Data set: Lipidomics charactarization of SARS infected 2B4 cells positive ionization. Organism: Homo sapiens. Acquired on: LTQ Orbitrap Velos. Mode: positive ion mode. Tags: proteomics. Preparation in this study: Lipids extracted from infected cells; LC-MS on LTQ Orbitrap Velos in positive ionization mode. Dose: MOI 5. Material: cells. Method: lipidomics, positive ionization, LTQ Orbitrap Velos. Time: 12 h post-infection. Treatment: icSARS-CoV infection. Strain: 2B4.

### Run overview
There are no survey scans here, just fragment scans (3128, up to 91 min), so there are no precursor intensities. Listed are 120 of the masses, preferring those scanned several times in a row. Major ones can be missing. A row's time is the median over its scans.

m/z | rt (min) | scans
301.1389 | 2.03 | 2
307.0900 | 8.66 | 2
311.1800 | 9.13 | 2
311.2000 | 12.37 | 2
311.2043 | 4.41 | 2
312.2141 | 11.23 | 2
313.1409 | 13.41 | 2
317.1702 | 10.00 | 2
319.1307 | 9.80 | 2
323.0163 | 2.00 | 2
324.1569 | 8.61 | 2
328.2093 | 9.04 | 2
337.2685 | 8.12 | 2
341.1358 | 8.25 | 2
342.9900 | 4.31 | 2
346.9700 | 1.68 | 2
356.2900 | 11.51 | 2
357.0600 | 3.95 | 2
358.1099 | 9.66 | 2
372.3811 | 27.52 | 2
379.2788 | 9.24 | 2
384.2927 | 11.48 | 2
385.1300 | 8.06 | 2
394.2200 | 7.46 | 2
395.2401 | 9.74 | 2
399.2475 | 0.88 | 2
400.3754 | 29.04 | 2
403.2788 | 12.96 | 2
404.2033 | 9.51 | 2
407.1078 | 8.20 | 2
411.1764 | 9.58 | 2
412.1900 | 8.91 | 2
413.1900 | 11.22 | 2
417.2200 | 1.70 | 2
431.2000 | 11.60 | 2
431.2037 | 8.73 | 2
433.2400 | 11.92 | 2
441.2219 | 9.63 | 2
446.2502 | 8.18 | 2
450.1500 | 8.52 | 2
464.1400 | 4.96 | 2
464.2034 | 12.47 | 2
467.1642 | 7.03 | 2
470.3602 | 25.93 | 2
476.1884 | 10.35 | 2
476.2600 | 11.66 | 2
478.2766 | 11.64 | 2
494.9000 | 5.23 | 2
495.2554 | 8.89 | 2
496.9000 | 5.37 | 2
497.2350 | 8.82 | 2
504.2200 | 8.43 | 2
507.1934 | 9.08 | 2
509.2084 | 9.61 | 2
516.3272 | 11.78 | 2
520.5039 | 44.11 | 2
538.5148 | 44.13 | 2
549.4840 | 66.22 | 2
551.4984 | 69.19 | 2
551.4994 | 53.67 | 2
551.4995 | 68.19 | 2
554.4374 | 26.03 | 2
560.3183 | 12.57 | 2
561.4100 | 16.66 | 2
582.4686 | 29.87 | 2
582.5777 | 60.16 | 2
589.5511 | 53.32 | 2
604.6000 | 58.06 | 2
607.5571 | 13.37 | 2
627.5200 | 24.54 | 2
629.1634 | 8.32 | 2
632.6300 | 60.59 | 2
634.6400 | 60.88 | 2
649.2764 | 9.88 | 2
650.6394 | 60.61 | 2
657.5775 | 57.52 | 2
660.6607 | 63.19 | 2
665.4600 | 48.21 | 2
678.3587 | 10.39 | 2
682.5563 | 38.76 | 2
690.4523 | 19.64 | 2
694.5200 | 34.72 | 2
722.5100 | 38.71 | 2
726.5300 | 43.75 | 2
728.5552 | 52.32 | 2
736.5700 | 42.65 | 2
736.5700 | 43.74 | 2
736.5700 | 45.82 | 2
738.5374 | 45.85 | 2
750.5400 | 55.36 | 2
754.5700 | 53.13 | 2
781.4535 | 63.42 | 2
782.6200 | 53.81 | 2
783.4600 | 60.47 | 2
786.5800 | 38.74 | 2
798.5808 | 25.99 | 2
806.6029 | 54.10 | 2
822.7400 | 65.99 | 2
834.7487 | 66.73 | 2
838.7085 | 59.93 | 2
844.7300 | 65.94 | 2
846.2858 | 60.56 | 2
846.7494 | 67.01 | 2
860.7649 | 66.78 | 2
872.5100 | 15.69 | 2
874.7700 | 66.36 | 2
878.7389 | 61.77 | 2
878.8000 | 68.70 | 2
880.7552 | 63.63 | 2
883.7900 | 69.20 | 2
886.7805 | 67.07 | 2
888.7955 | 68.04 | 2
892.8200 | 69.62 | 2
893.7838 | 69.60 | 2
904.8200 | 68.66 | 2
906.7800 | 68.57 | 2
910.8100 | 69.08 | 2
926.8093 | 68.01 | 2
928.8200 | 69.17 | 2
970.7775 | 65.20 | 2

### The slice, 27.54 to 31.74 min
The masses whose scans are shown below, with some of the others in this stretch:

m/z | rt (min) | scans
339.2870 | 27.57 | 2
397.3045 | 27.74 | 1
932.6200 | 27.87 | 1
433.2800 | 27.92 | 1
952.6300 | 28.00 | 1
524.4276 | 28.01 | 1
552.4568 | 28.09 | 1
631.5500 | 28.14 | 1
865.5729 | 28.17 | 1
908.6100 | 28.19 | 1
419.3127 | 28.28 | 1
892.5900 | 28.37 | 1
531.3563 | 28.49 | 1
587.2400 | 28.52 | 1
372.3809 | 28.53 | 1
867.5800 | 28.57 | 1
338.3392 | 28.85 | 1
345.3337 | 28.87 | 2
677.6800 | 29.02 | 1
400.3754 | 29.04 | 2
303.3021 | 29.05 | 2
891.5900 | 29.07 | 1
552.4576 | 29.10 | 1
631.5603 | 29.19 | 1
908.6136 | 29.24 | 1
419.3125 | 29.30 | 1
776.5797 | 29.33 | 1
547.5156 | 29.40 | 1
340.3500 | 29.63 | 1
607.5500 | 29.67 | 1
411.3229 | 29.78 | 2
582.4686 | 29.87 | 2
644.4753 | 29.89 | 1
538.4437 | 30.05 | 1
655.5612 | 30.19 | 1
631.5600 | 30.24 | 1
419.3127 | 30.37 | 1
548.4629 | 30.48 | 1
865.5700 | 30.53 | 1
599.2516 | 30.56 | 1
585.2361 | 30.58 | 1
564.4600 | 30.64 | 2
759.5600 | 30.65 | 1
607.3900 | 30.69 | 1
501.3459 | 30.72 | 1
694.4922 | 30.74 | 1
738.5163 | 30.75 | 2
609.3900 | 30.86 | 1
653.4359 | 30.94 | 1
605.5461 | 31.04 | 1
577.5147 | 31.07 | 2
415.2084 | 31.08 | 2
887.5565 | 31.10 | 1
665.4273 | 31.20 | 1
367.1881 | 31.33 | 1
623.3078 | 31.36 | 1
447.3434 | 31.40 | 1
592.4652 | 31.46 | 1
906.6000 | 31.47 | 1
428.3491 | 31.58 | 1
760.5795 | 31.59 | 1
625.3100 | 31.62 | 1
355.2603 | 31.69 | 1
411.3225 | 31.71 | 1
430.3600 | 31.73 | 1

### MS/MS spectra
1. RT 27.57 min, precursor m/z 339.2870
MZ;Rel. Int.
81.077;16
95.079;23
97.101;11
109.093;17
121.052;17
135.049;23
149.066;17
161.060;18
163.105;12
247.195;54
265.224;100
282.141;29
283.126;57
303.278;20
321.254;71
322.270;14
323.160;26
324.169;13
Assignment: Composition C21H39O3+; not identified further. A better scan would help confirm this. Some main peaks are unassigned, so the spectrum may be mixed.

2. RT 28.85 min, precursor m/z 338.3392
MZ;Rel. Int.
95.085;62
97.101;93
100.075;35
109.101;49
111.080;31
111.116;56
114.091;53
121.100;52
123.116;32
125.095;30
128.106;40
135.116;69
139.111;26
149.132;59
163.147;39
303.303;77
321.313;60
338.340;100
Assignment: Likely formula C22H43NO ([M+H]+, ion C22H44NO+). Estimated probability 0.94.
Fragment ions:
  338.340 precursor
  321.313 C22H41O+ loss of NH3
  303.303 C22H39+ loss of H2O + NH3
  163.147 C12H19+
  149.132 C11H17+
  139.111 C9H15O+
  135.116 C10H15+
  128.106 C7H14NO+
  125.095 C8H13O+
  123.116 C9H15+
  121.100 C9H13+
  114.091 C6H12NO+
  111.116 C8H15+
  111.080 C7H11O+
  109.101 C8H13+
  100.075 C5H10NO+
  97.101 C7H13+
  95.085 C7H11+

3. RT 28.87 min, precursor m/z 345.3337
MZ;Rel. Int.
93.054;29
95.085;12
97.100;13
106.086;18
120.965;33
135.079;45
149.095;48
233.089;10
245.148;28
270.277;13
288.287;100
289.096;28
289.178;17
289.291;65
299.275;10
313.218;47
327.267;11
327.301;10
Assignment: Tentative composition C21H45O3+.

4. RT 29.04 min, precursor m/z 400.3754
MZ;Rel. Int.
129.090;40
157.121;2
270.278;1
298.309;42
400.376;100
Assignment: Tentative composition C24H50NO3+. Estimated probability 0.71.
Fragment ions:
  400.376 precursor
  298.309 C19H40NO+
  157.121 C9H17O2+
  129.090 C7H13O2+

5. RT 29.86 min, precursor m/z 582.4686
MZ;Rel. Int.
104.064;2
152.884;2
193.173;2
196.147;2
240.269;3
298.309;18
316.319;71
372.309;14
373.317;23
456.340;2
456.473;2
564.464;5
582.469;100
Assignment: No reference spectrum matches. Candidate ion formulas, none certain: C34H64NO6+, score 0.82. Under C34H64NO6+: peaks explained: 372.309 C21H42NO4+, 316.319 C19H42NO2+, 298.309 C19H40NO+.

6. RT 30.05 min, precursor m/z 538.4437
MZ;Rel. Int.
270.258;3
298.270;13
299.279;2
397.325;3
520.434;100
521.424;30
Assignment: Tentative composition C32H60NO5+. A better scan would help confirm this. Estimated probability 0.79.
Fragment ions:
  520.434 C32H58NO4+ loss of H2O

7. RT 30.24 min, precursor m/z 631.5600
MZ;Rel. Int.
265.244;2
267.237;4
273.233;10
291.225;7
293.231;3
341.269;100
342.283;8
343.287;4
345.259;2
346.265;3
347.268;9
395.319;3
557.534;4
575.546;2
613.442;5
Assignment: Tentative composition C41H75O4+. A better scan would help confirm this.

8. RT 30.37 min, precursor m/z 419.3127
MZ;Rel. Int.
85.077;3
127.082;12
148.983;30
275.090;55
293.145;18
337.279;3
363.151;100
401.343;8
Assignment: Tentative composition C26H43O4+. A better scan would help confirm this. Some main peaks are unassigned, so the spectrum may be mixed.

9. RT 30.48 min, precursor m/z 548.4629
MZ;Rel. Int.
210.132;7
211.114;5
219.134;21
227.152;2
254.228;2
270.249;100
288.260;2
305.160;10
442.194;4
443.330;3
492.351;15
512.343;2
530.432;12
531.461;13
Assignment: Tentative composition C34H62NO4+. A better scan would help confirm this. Some main peaks are unassigned, so the spectrum may be mixed.

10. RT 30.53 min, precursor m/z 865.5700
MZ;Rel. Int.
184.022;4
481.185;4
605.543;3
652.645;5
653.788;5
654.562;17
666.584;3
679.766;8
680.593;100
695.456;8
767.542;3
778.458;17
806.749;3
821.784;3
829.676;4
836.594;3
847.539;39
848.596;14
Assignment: Tentative composition C45H86O13P+. This ion alone may not settle the call.

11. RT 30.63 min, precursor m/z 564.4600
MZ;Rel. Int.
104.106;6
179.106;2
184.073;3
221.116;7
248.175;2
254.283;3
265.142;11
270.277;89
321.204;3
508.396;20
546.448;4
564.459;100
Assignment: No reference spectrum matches. Candidate ion formulas, none certain: C34H62NO5+, score 0.74. The first would be C34H61NO5 as [M+H]+. Under C34H62NO5+: assigned product ions: 546.448 C34H60NO4+, 508.396 C30H54NO5+, 270.277 C17H36NO+, 265.142 C15H21O4+, 221.116 C13H17O3+, 104.106 C5H14NO+.

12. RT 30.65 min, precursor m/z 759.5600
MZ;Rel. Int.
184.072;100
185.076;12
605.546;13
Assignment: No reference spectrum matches. Candidate ion formulas, none certain: C41H80N2O8P+, score 0.72. The first would be C41H79N2O8P as [M+H]+. Under C41H80N2O8P+: fragments: 605.546 C39H73O4+, 184.072 C5H15NO4P+.

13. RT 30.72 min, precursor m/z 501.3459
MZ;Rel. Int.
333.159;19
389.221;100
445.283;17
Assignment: Likely formula C31H49O3P ([M+H]+, ion C31H50O3P+). Estimated probability 0.97.
Fragment ions:
  445.283 C27H42O3P+ loss of C4H8
  389.221 C23H34O3P+
  333.159 C19H26O3P+

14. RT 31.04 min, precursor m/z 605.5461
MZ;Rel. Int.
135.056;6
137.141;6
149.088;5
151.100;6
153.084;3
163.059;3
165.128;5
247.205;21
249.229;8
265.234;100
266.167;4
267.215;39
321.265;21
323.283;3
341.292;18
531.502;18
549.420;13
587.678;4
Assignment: Tentative composition C39H73O4+. A better scan would help confirm this.

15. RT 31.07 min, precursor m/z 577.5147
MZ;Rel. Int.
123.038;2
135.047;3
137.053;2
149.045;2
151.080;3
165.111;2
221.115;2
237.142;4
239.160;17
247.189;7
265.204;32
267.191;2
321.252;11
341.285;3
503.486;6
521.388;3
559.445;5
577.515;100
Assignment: Composition C37H69O4+; not identified further. A better scan would help confirm this.

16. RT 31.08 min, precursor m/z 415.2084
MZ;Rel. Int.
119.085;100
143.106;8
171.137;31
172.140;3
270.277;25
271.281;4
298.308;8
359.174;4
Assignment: Tentative composition C24H31O6+. A better scan would help confirm this. Estimated probability 0.69.
Candidates for C24H30O6 [M+H]+, with the chance of each:
  0.11 Dimethyldibenzylidene sorbitol, Cc1ccc(C2OC3COC(c4ccc(C)c(C)c4)OC3C(C(O)CO)O2)cc1C
  0.06 CCc1ccc(C2OC3COC(c4ccc(CC)cc4)OC3C(C(O)CO)O2)cc1
  0.83 not listed
Fragment ions:
  171.137 C10H19O2+
  143.106 C8H15O2+
  119.085 C9H11+

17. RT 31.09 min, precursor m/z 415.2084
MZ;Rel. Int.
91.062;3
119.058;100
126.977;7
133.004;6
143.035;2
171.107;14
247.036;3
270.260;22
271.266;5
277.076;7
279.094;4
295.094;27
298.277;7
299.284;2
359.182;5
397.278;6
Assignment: Tentative composition C24H31O6+. A better scan would help confirm this. Some main peaks are unassigned, so the spectrum may be mixed.

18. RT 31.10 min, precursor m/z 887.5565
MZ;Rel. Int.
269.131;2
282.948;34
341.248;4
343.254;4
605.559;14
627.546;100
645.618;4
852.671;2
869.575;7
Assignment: A weak lead: PI 38:4, C47H83O13P, [M+H]+. A better scan would help confirm this. Estimated probability 0.59.
Fragment ions:
  627.546 C45H71O+
  605.559 C36H78O4P+
  282.948 C6H4O11P+

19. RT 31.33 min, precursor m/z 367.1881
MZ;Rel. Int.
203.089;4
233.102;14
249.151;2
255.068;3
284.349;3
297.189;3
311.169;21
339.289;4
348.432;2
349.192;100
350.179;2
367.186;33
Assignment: Composition C23H27O4+; not identified further. A better scan would help confirm this. Some main peaks are unassigned, so the spectrum may be mixed.

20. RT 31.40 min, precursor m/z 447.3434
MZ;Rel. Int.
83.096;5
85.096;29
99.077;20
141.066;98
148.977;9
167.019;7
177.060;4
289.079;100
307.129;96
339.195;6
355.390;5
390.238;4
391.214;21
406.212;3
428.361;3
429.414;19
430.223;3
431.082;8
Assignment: Tentative composition C28H47O4+. A better scan would help confirm this. Some main peaks are unassigned, so the spectrum may be mixed.

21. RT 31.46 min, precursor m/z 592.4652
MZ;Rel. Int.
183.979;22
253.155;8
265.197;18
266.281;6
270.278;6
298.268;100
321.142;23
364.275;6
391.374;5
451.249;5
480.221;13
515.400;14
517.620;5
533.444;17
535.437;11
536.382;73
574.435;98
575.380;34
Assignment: Composition C32H67NO6P+; not identified further. A better scan would help confirm this.

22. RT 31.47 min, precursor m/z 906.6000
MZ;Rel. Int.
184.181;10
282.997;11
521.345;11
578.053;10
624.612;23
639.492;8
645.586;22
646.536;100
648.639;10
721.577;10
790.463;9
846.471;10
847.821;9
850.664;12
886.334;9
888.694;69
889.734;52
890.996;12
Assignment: Tentative composition C47H89NO13P+.

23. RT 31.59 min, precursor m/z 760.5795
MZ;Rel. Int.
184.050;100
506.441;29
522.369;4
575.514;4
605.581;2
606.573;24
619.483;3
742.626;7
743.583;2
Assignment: Tentative composition C42H83NO8P+. Estimated probability 0.55.
Fragment ions:
  184.050 C12H8O2+•

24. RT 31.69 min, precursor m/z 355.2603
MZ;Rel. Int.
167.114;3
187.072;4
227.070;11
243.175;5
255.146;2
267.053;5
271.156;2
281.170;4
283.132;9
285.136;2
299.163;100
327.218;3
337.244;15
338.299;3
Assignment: Tentative composition C24H35O2+. A better scan would help confirm this. Some main peaks are unassigned, so the spectrum may be mixed.

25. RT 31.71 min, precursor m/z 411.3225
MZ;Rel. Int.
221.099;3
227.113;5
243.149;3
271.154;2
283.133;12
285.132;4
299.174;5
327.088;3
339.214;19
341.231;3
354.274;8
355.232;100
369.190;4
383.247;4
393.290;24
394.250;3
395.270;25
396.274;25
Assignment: Tentative composition C28H43O2+. A better scan would help confirm this. Some main peaks are unassigned, so the spectrum may be mixed.

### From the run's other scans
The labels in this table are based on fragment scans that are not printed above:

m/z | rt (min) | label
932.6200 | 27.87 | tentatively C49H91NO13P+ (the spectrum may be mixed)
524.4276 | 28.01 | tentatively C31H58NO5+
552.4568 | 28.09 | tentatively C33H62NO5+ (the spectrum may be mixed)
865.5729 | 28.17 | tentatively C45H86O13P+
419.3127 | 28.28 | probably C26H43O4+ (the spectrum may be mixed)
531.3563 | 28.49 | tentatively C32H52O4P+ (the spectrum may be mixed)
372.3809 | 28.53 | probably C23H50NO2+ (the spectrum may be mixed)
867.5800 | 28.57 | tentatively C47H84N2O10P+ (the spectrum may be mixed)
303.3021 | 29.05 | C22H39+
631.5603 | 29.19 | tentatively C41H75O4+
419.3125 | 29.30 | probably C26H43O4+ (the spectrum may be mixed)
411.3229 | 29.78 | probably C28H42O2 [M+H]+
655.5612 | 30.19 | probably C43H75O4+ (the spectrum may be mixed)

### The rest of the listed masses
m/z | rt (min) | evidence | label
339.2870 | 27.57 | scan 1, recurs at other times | probably C21H39O3+ (the spectrum may be mixed) (perhaps background, or a peak's tail)
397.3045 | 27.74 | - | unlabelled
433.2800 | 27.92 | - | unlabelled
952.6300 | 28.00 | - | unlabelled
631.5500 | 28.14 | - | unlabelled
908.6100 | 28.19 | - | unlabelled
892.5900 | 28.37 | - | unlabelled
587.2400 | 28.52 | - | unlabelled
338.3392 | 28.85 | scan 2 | probably C22H43NO [M+H]+
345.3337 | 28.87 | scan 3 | tentatively C21H45O3+
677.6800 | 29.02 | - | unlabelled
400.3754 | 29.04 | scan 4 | tentatively C24H50NO3+
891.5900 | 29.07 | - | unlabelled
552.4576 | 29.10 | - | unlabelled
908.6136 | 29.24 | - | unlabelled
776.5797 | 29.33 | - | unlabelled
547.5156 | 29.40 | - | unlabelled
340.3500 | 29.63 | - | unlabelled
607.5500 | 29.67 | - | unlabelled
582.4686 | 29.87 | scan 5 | unlabelled
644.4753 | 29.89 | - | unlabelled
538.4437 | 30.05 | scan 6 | tentatively C32H60NO5+
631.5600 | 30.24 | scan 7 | tentatively C41H75O4+
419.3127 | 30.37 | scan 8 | tentatively C26H43O4+ (the spectrum may be mixed)
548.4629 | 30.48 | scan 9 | tentatively C34H62NO4+ (the spectrum may be mixed)
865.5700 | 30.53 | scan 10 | tentatively C45H86O13P+
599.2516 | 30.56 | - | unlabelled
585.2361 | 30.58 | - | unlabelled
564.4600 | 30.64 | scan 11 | unlabelled
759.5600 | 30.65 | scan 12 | unlabelled
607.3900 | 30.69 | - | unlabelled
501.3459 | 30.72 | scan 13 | probably C31H49O3P [M+H]+
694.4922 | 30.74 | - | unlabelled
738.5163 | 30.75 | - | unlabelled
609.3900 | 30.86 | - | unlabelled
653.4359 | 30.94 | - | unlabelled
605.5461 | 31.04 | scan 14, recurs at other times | tentatively C39H73O4+ (perhaps background, or a peak's tail)
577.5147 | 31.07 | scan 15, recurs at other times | probably C37H69O4+ (perhaps background, or a peak's tail)
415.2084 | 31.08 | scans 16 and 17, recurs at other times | tentatively C24H31O6+ (perhaps background, or a peak's tail)
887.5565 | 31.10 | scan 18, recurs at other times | tentatively PI 38:4, C47H83O13P [M+H]+ (perhaps background, or a peak's tail)
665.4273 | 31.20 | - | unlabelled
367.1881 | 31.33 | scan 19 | probably C23H27O4+ (the spectrum may be mixed)
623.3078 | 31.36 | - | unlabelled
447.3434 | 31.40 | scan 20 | tentatively C28H47O4+ (the spectrum may be mixed)
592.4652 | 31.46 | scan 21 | probably C32H67NO6P+
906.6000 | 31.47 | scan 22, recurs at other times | tentatively C47H89NO13P+ (perhaps background, or a peak's tail)
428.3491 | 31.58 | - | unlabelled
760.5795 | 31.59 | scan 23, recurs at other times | tentatively C42H83NO8P+ (perhaps background, or a peak's tail)
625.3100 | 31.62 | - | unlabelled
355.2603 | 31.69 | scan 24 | tentatively C24H35O2+ (the spectrum may be mixed)
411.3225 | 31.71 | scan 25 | tentatively C28H43O2+ (the spectrum may be mixed)
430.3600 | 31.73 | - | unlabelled